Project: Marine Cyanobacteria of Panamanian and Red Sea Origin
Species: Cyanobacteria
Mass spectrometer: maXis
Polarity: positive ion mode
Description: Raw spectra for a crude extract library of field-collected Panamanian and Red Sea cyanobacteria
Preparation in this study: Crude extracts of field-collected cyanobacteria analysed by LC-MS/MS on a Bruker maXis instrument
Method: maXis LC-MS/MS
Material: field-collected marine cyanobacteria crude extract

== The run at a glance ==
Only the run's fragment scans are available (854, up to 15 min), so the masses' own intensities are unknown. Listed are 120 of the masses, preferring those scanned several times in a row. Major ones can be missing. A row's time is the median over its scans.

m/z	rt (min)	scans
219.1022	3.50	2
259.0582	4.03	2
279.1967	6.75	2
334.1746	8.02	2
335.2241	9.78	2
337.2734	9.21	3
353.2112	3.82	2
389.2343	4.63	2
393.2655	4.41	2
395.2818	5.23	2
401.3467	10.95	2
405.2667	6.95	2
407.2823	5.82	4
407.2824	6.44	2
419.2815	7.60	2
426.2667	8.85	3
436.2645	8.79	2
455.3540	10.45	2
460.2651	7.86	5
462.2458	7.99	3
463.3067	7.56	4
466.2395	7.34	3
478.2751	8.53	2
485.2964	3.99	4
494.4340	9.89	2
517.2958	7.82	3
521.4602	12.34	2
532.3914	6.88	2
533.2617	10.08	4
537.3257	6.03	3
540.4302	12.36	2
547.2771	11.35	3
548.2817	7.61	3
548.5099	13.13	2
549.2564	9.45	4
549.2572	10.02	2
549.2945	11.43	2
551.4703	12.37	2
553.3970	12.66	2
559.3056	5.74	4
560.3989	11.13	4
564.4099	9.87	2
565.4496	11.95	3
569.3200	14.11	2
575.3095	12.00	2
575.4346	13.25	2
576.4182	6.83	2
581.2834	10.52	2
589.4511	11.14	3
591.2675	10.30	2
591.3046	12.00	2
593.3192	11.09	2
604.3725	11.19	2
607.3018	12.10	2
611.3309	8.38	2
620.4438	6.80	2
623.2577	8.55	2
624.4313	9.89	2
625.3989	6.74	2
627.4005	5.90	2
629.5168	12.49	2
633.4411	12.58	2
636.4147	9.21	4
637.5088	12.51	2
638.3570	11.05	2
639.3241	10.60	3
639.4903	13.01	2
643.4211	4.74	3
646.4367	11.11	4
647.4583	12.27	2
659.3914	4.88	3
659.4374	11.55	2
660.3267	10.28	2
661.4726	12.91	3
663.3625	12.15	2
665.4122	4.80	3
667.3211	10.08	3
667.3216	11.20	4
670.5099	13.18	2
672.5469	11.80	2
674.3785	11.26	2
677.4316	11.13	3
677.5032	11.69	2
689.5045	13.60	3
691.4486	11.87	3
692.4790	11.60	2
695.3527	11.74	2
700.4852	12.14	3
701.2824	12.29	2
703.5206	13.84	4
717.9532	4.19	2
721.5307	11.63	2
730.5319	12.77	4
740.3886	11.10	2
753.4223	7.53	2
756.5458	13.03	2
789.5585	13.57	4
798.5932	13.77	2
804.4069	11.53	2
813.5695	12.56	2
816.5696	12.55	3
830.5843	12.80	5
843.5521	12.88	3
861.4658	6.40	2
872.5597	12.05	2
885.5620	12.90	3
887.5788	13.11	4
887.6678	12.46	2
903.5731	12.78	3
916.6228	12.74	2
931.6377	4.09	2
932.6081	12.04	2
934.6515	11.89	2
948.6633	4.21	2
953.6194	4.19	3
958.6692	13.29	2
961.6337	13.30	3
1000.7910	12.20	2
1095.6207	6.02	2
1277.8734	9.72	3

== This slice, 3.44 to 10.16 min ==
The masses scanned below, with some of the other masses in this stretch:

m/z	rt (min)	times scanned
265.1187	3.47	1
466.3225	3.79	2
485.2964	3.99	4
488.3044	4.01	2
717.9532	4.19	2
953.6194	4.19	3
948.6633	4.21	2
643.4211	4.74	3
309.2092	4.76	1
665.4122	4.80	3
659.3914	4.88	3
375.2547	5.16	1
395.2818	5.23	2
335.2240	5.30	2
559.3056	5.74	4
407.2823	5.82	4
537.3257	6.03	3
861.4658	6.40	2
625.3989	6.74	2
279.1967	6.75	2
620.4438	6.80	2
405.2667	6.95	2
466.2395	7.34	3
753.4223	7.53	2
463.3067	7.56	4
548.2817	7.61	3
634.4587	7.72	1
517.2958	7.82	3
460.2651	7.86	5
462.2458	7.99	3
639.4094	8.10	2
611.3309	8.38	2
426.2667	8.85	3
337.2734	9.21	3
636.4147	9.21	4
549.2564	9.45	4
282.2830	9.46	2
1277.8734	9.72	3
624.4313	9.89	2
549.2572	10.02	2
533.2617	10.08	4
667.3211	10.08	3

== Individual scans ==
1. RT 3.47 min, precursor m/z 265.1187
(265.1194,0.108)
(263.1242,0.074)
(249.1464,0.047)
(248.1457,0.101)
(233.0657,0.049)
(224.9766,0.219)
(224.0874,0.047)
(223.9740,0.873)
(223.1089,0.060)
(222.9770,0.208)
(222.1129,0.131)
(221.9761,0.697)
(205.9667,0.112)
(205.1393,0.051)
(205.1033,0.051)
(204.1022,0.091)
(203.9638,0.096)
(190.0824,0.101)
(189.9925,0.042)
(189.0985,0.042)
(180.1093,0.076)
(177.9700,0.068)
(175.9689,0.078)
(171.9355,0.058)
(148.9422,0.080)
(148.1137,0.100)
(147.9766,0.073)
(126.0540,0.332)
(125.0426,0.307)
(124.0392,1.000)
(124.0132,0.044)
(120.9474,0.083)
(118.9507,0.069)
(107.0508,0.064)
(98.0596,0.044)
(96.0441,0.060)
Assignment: Best ion formula, uncertain: C13H17N2O4+. Some main peaks are unassigned, so the spectrum may be mixed.

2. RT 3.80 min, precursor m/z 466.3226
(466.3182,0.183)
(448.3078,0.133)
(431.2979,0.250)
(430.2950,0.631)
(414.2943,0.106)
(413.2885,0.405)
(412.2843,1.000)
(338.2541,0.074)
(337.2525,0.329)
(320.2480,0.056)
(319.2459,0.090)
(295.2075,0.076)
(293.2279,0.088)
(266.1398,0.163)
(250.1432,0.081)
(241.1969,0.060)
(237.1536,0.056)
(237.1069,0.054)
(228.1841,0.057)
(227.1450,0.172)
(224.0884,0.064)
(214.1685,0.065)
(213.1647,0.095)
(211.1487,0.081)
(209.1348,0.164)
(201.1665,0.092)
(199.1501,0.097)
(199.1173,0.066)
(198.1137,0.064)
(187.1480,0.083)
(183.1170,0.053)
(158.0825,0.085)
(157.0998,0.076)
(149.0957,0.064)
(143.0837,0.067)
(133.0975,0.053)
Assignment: [M+H]+ of C26H43NO6, probably glycocholic acid, CC(CCC(=O)NCC(=O)O)C1CCC2C3C(O)CC4CC(O)CCC4(C)C3CC(O)C12C. Class: Steroids and steroid derivatives.
Chance of each structure for C26H43NO6 [M+H]+: 88% glycocholic acid, CC(CCC(=O)NCC(=O)O)C1CCC2C3C(O)CC4CC(O)CCC4(C)C3CC(O)C12C; 12% something else
Peak assignments: 143.0837 C11H11+; 149.0957 C10H13O+; 157.0998 C12H13+; 158.0825 C7H12NO3+ (*C(C)CCC(=O)NCC(=O)O); 183.1170 C14H15+; 187.1480 C14H19+; 198.1137 C10H16NO3+; 199.1501 C15H19+; 209.1348 C16H17+; 211.1487 C16H19+; 213.1647 C16H21+; 227.1450 C16H19O+; 241.1969 C18H25+; 250.1432 C14H20NO3+; 266.1398 C14H20NO4+; 337.2525 C24H33O+; 412.2843 C26H38NO3+ loss of 3 H2O; 430.2950 C26H40NO4+ loss of 2 H2O; 448.3078 C26H42NO5+ loss of H2O; 466.3182 C26H44NO6+ precursor

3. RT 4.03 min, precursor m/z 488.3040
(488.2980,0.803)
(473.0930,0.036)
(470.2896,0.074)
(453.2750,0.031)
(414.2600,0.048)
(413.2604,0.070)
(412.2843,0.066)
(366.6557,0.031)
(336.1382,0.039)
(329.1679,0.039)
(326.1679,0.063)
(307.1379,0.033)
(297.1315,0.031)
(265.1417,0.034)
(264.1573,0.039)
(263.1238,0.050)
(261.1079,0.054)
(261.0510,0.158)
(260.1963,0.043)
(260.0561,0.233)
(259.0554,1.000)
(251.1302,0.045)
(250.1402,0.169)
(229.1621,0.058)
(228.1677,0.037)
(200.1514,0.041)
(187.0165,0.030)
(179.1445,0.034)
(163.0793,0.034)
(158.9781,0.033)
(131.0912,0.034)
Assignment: Best ion formula, uncertain: C26H43NNaO6+. This scan alone may not settle the call.

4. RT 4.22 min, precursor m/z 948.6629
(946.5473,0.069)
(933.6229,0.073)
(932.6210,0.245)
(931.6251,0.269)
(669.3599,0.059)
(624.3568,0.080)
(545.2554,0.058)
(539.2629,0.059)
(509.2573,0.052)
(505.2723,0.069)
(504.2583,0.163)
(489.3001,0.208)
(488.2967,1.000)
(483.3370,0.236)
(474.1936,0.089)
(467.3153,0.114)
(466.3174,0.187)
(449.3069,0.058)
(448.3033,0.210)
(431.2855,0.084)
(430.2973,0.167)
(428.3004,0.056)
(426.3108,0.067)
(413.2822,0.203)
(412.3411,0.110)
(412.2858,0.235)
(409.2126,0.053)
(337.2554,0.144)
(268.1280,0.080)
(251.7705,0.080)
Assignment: Likely glycocholic acid, CC(CCC(=O)NCC(=O)O)C1CCC2C3C(O)CC4CC(O)CCC4(C)C3CC(O)C12C or a close isomer (C26H43NO6, [2M+NH4]+). Another ion of the same compound would help confirm this.
Peak assignments: 268.1280 C12H18N3O4+; 412.3411 C24H46NO4+; 430.2973 C26H40NO4+; 539.2629 C26H39N2O10+; 545.2554 C26H41O12+; 624.3568 C31H50N3O10+; 669.3599 C33H53N2O12+; 931.6251 C52H87N2O12+ loss of NH3; 932.6210 C51H86N3O12+ loss of CH4

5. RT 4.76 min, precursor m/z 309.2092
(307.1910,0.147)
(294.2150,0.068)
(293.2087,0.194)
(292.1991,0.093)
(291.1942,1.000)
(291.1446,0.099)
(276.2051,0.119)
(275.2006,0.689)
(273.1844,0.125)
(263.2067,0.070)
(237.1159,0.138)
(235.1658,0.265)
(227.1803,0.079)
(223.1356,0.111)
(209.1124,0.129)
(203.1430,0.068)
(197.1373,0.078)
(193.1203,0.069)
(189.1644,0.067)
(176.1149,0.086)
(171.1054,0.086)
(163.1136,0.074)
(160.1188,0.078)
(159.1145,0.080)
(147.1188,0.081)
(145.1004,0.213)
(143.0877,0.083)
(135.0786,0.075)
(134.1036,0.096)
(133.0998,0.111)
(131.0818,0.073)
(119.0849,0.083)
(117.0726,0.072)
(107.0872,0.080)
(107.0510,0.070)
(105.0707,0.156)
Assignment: Best ion formula, uncertain: C18H29O4+.
Peak assignments: 105.0707 C8H9+; 107.0510 C7H7O+; 107.0872 C8H11+; 119.0849 C9H11+; 133.0998 C10H13+; 135.0786 C9H11O+; 145.1004 C11H13+; 147.1188 C11H15+; 163.1136 C11H15O+; 189.1644 C14H21+; 193.1203 C12H17O2+; 203.1430 C14H19O+; 223.1356 C13H19O3+ loss of C5H10O; 227.1803 C17H23+; 273.1844 C18H25O2+ loss of 2 H2O; 291.1942 C18H27O3+ loss of H2O

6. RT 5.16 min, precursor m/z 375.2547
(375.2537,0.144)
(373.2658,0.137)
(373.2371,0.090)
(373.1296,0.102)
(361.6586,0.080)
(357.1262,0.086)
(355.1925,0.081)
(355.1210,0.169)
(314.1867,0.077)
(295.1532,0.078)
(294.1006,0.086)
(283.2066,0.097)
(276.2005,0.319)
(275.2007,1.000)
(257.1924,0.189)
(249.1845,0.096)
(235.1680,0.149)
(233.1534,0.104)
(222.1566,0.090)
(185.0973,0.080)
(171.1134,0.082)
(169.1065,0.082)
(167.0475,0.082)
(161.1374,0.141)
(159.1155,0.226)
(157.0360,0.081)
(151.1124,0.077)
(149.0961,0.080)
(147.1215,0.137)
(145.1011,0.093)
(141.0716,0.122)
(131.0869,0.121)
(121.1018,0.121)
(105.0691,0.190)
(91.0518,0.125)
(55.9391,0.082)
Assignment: Best ion formula, uncertain: C23H35O4+.
Chance of each structure for C23H34O4 [M+H]+: 11% Rostafuroxin, CC12CCC(O)CC1CCC1C2CCC2(C)C(O)(c3ccoc3)CCC12O; 5% CC(=O)OC1CCC2(C)C(CCC3C4CCC(C(C)=O)C4(C)CC(=O)C32)C1; 84% something else
Peak assignments: 105.0691 C8H9+; 121.1018 C9H13+; 131.0869 C10H11+; 141.0716 C11H9+; 145.1011 C11H13+; 149.0961 C10H13O+; 151.1124 C10H15O+; 159.1155 C12H15+; 167.0475 C12H7O+; 185.0973 C13H13O+; 233.1534 C15H21O2+; 235.1680 C15H23O2+; 249.1845 C16H25O2+; 257.1924 C18H25O+; 275.2007 C18H27O2+; 283.2066 C20H27O+ loss of C3H8O3; 375.2537 C23H35O4+ precursor

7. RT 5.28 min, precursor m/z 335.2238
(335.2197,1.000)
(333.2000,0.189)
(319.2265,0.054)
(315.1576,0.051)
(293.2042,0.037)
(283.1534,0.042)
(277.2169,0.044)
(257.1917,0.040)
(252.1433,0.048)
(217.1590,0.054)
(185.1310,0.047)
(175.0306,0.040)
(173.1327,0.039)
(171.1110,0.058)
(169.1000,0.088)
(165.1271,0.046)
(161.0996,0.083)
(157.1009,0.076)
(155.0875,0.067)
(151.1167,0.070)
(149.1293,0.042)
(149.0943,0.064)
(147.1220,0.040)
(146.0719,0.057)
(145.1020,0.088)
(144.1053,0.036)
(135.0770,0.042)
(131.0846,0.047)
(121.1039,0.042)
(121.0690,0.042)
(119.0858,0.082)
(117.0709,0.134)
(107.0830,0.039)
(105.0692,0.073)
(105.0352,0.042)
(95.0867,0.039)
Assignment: Best ion formula, uncertain: C20H31O4+.
Peak assignments: 95.0867 C7H11+; 105.0352 C7H5O+; 105.0692 C8H9+; 117.0709 C9H9+; 119.0858 C9H11+; 131.0846 C10H11+; 145.1020 C11H13+; 149.0943 C10H13O+; 155.0875 C12H11+; 157.1009 C12H13+; 165.1271 C11H17O+; 169.1000 C13H13+; 173.1327 C13H17+; 185.1310 C14H17+; 217.1590 C15H21O+; 257.1917 C18H25O+ loss of C2H6O3; 277.2169 C18H29O2+ loss of C2H2O2; 335.2197 C20H31O4+ precursor

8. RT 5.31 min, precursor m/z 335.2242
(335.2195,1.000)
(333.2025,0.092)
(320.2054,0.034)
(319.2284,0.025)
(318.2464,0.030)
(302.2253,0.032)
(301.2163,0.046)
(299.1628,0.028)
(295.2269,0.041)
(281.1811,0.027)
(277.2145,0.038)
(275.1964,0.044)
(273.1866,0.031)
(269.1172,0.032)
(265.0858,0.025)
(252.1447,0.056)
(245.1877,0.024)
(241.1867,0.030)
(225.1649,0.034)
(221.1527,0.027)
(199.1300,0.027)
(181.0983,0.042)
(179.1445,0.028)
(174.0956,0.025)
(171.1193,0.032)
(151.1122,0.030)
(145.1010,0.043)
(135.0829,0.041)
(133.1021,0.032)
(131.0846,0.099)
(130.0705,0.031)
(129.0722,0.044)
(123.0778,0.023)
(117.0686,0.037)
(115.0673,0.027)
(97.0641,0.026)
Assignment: Best ion formula, uncertain: C20H31O4+.

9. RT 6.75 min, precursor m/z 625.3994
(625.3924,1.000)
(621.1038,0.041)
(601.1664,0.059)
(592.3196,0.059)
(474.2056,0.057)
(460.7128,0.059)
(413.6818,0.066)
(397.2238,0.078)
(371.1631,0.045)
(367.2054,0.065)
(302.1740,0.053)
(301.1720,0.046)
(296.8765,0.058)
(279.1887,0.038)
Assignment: Best ion formula, uncertain: C32H58NaO10+. Another ion of the same compound would help confirm this.

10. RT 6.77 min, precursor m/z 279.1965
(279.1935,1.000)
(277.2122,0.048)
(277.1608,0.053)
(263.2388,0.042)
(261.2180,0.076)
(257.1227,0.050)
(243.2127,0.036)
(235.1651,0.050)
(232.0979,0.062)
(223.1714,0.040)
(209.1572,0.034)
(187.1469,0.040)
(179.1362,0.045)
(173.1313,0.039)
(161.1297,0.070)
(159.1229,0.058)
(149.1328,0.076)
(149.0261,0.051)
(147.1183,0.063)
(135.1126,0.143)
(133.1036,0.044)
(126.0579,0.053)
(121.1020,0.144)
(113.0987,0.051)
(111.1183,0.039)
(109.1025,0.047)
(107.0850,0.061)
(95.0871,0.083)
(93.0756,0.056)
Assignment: Best ion formula, uncertain: C17H27O3+.

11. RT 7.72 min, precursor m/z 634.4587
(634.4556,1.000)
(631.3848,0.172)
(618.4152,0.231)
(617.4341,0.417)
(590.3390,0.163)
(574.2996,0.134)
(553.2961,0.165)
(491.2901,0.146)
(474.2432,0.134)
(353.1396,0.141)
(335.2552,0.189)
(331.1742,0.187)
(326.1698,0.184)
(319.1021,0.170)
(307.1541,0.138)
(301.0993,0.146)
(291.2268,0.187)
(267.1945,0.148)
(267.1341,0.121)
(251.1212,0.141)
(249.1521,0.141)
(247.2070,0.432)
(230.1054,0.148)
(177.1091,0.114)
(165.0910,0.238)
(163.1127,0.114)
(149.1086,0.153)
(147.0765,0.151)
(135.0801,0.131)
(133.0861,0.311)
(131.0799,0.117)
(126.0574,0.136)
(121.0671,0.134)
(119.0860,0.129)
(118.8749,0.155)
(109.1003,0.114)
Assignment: Best ion formula, uncertain: C33H64NO10+.
Peak assignments: 109.1003 C8H13+; 119.0860 C9H11+; 133.0861 C6H13O3+; 135.0801 C9H11O+; 163.1127 C11H15O+; 165.0910 C10H13O2+; 247.2070 C17H27O+; 267.1945 C16H27O3+; 307.1541 C17H23O5+; 319.1021 C13H19O9+; 331.1742 C16H27O7+; 335.2552 C21H35O3+; 491.2901 C24H43O10+; 618.4152 C32H60NO10+ loss of CH4; 634.4556 C33H64NO10+ precursor

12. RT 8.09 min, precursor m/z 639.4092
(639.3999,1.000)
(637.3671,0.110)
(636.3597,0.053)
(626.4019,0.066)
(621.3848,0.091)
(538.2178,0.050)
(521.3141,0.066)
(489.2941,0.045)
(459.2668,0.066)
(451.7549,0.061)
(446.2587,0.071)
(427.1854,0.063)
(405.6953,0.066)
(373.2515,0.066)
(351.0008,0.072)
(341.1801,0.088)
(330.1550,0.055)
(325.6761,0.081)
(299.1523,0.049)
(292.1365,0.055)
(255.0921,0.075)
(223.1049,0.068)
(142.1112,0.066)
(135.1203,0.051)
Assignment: Best ion formula, uncertain: C33H60NaO10+. Another ion of the same compound would help confirm this.

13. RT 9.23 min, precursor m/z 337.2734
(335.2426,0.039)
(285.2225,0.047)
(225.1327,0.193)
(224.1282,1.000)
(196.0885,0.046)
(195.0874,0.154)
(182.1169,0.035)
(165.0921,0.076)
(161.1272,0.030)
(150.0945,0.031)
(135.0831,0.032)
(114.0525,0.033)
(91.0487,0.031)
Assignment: Best ion formula, uncertain: C21H37O3+. Another ion of the same compound would help confirm this. Some main peaks are unassigned, so the spectrum may be mixed.

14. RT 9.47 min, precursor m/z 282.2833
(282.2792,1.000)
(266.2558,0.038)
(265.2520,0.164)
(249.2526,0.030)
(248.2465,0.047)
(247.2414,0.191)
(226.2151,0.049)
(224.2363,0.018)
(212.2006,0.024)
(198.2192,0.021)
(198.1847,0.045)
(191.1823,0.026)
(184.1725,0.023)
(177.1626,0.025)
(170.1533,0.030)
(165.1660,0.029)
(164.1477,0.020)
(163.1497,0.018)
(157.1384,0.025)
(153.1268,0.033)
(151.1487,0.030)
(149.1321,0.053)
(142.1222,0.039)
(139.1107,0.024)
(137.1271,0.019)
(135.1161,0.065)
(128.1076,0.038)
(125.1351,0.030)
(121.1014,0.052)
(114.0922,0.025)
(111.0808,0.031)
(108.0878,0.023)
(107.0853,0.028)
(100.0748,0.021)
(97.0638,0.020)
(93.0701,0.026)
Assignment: Tentatively the lipid FA 18:1 amide (C18H35NO, [M+H]+).
Peak assignments: 93.0701 C7H9+; 97.0638 C6H9O+; 100.0748 C5H10NO+; 107.0853 C8H11+; 111.0808 C7H11O+; 114.0922 C6H12NO+; 121.1014 C9H13+; 128.1076 C7H14NO+; 135.1161 C10H15+; 139.1107 C9H15O+; 142.1222 C8H16NO+; 149.1321 C11H17+; 151.1487 C11H19+; 153.1268 C10H17O+; 170.1533 C10H20NO+; 198.1847 C12H24NO+ loss of C6H12; 212.2006 C13H26NO+ loss of C5H10; 224.2363 C15H30N+ loss of C3H6O; 226.2151 C14H28NO+ loss of C4H8; 247.2414 C18H31+ loss of H2O + NH3; 265.2520 C18H33O+ loss of NH3; 282.2792 C18H36NO+ precursor

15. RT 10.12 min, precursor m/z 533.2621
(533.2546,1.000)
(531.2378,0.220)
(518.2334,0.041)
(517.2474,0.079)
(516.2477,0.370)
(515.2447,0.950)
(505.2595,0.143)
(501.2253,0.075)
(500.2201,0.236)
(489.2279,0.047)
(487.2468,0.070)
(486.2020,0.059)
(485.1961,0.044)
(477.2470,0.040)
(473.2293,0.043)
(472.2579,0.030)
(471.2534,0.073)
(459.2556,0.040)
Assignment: Best ion formula, uncertain: C33H33N4O3+.
Peak assignments: 459.2556 C31H31N4+ loss of C2H2O3; 471.2534 C32H31N4+ loss of CH2O3; 473.2293 C31H29N4O+ loss of C2H4O2; 485.1961 C31H25N4O2+; 487.2468 C32H31N4O+ loss of CH2O2; 489.2279 C31H29N4O2+ loss of C2H4O; 505.2595 C32H33N4O2+ loss of CO; 515.2447 C33H31N4O2+ loss of H2O; 533.2546 C33H33N4O3+ precursor

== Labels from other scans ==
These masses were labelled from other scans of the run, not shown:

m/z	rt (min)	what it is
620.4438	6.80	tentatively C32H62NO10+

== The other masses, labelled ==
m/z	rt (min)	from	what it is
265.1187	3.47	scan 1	tentatively C13H17N2O4+ (the spectrum may be mixed)
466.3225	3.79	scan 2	likely glycocholic acid, C26H43NO6 [M+H]+
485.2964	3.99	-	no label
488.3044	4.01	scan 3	tentatively C26H43NNaO6+
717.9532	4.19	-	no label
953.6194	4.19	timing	probably [2M+Na]+ of the molecule that gives 948.6633 (likely glycocholic acid or an isomer)
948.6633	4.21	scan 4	likely glycocholic acid or an isomer, C26H43NO6 [2M+NH4]+
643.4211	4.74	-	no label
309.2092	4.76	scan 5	tentatively C18H29O4+
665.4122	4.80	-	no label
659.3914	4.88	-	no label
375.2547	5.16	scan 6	tentatively C23H35O4+
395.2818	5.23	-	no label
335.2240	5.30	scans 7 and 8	tentatively C20H31O4+
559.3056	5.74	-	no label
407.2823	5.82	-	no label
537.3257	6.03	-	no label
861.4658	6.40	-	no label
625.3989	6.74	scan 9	tentatively C32H58NaO10+, in a PEG-type series, so probably a contaminant
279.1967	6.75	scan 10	tentatively C17H27O3+
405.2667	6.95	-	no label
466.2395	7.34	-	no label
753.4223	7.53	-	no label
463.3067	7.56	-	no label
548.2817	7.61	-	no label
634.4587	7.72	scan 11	tentatively C33H64NO10+
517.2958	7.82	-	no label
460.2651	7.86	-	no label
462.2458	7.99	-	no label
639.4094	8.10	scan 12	tentatively C33H60NaO10+
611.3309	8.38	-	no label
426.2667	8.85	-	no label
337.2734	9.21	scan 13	tentatively C21H37O3+ (the spectrum may be mixed)
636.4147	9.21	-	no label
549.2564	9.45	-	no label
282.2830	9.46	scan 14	tentatively FA 18:1 amide, C18H35NO [M+H]+, usually a lab contaminant
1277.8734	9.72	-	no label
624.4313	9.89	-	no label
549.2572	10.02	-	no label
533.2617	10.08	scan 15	tentatively C33H33N4O3+
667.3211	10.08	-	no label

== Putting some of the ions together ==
- At 4.21 min, 2 masses probably come from one molecule, likely glycocholic acid or an isomer (C26H43NO6): 948.6633 [2M+NH4]+ and 953.6194 [2M+Na]+.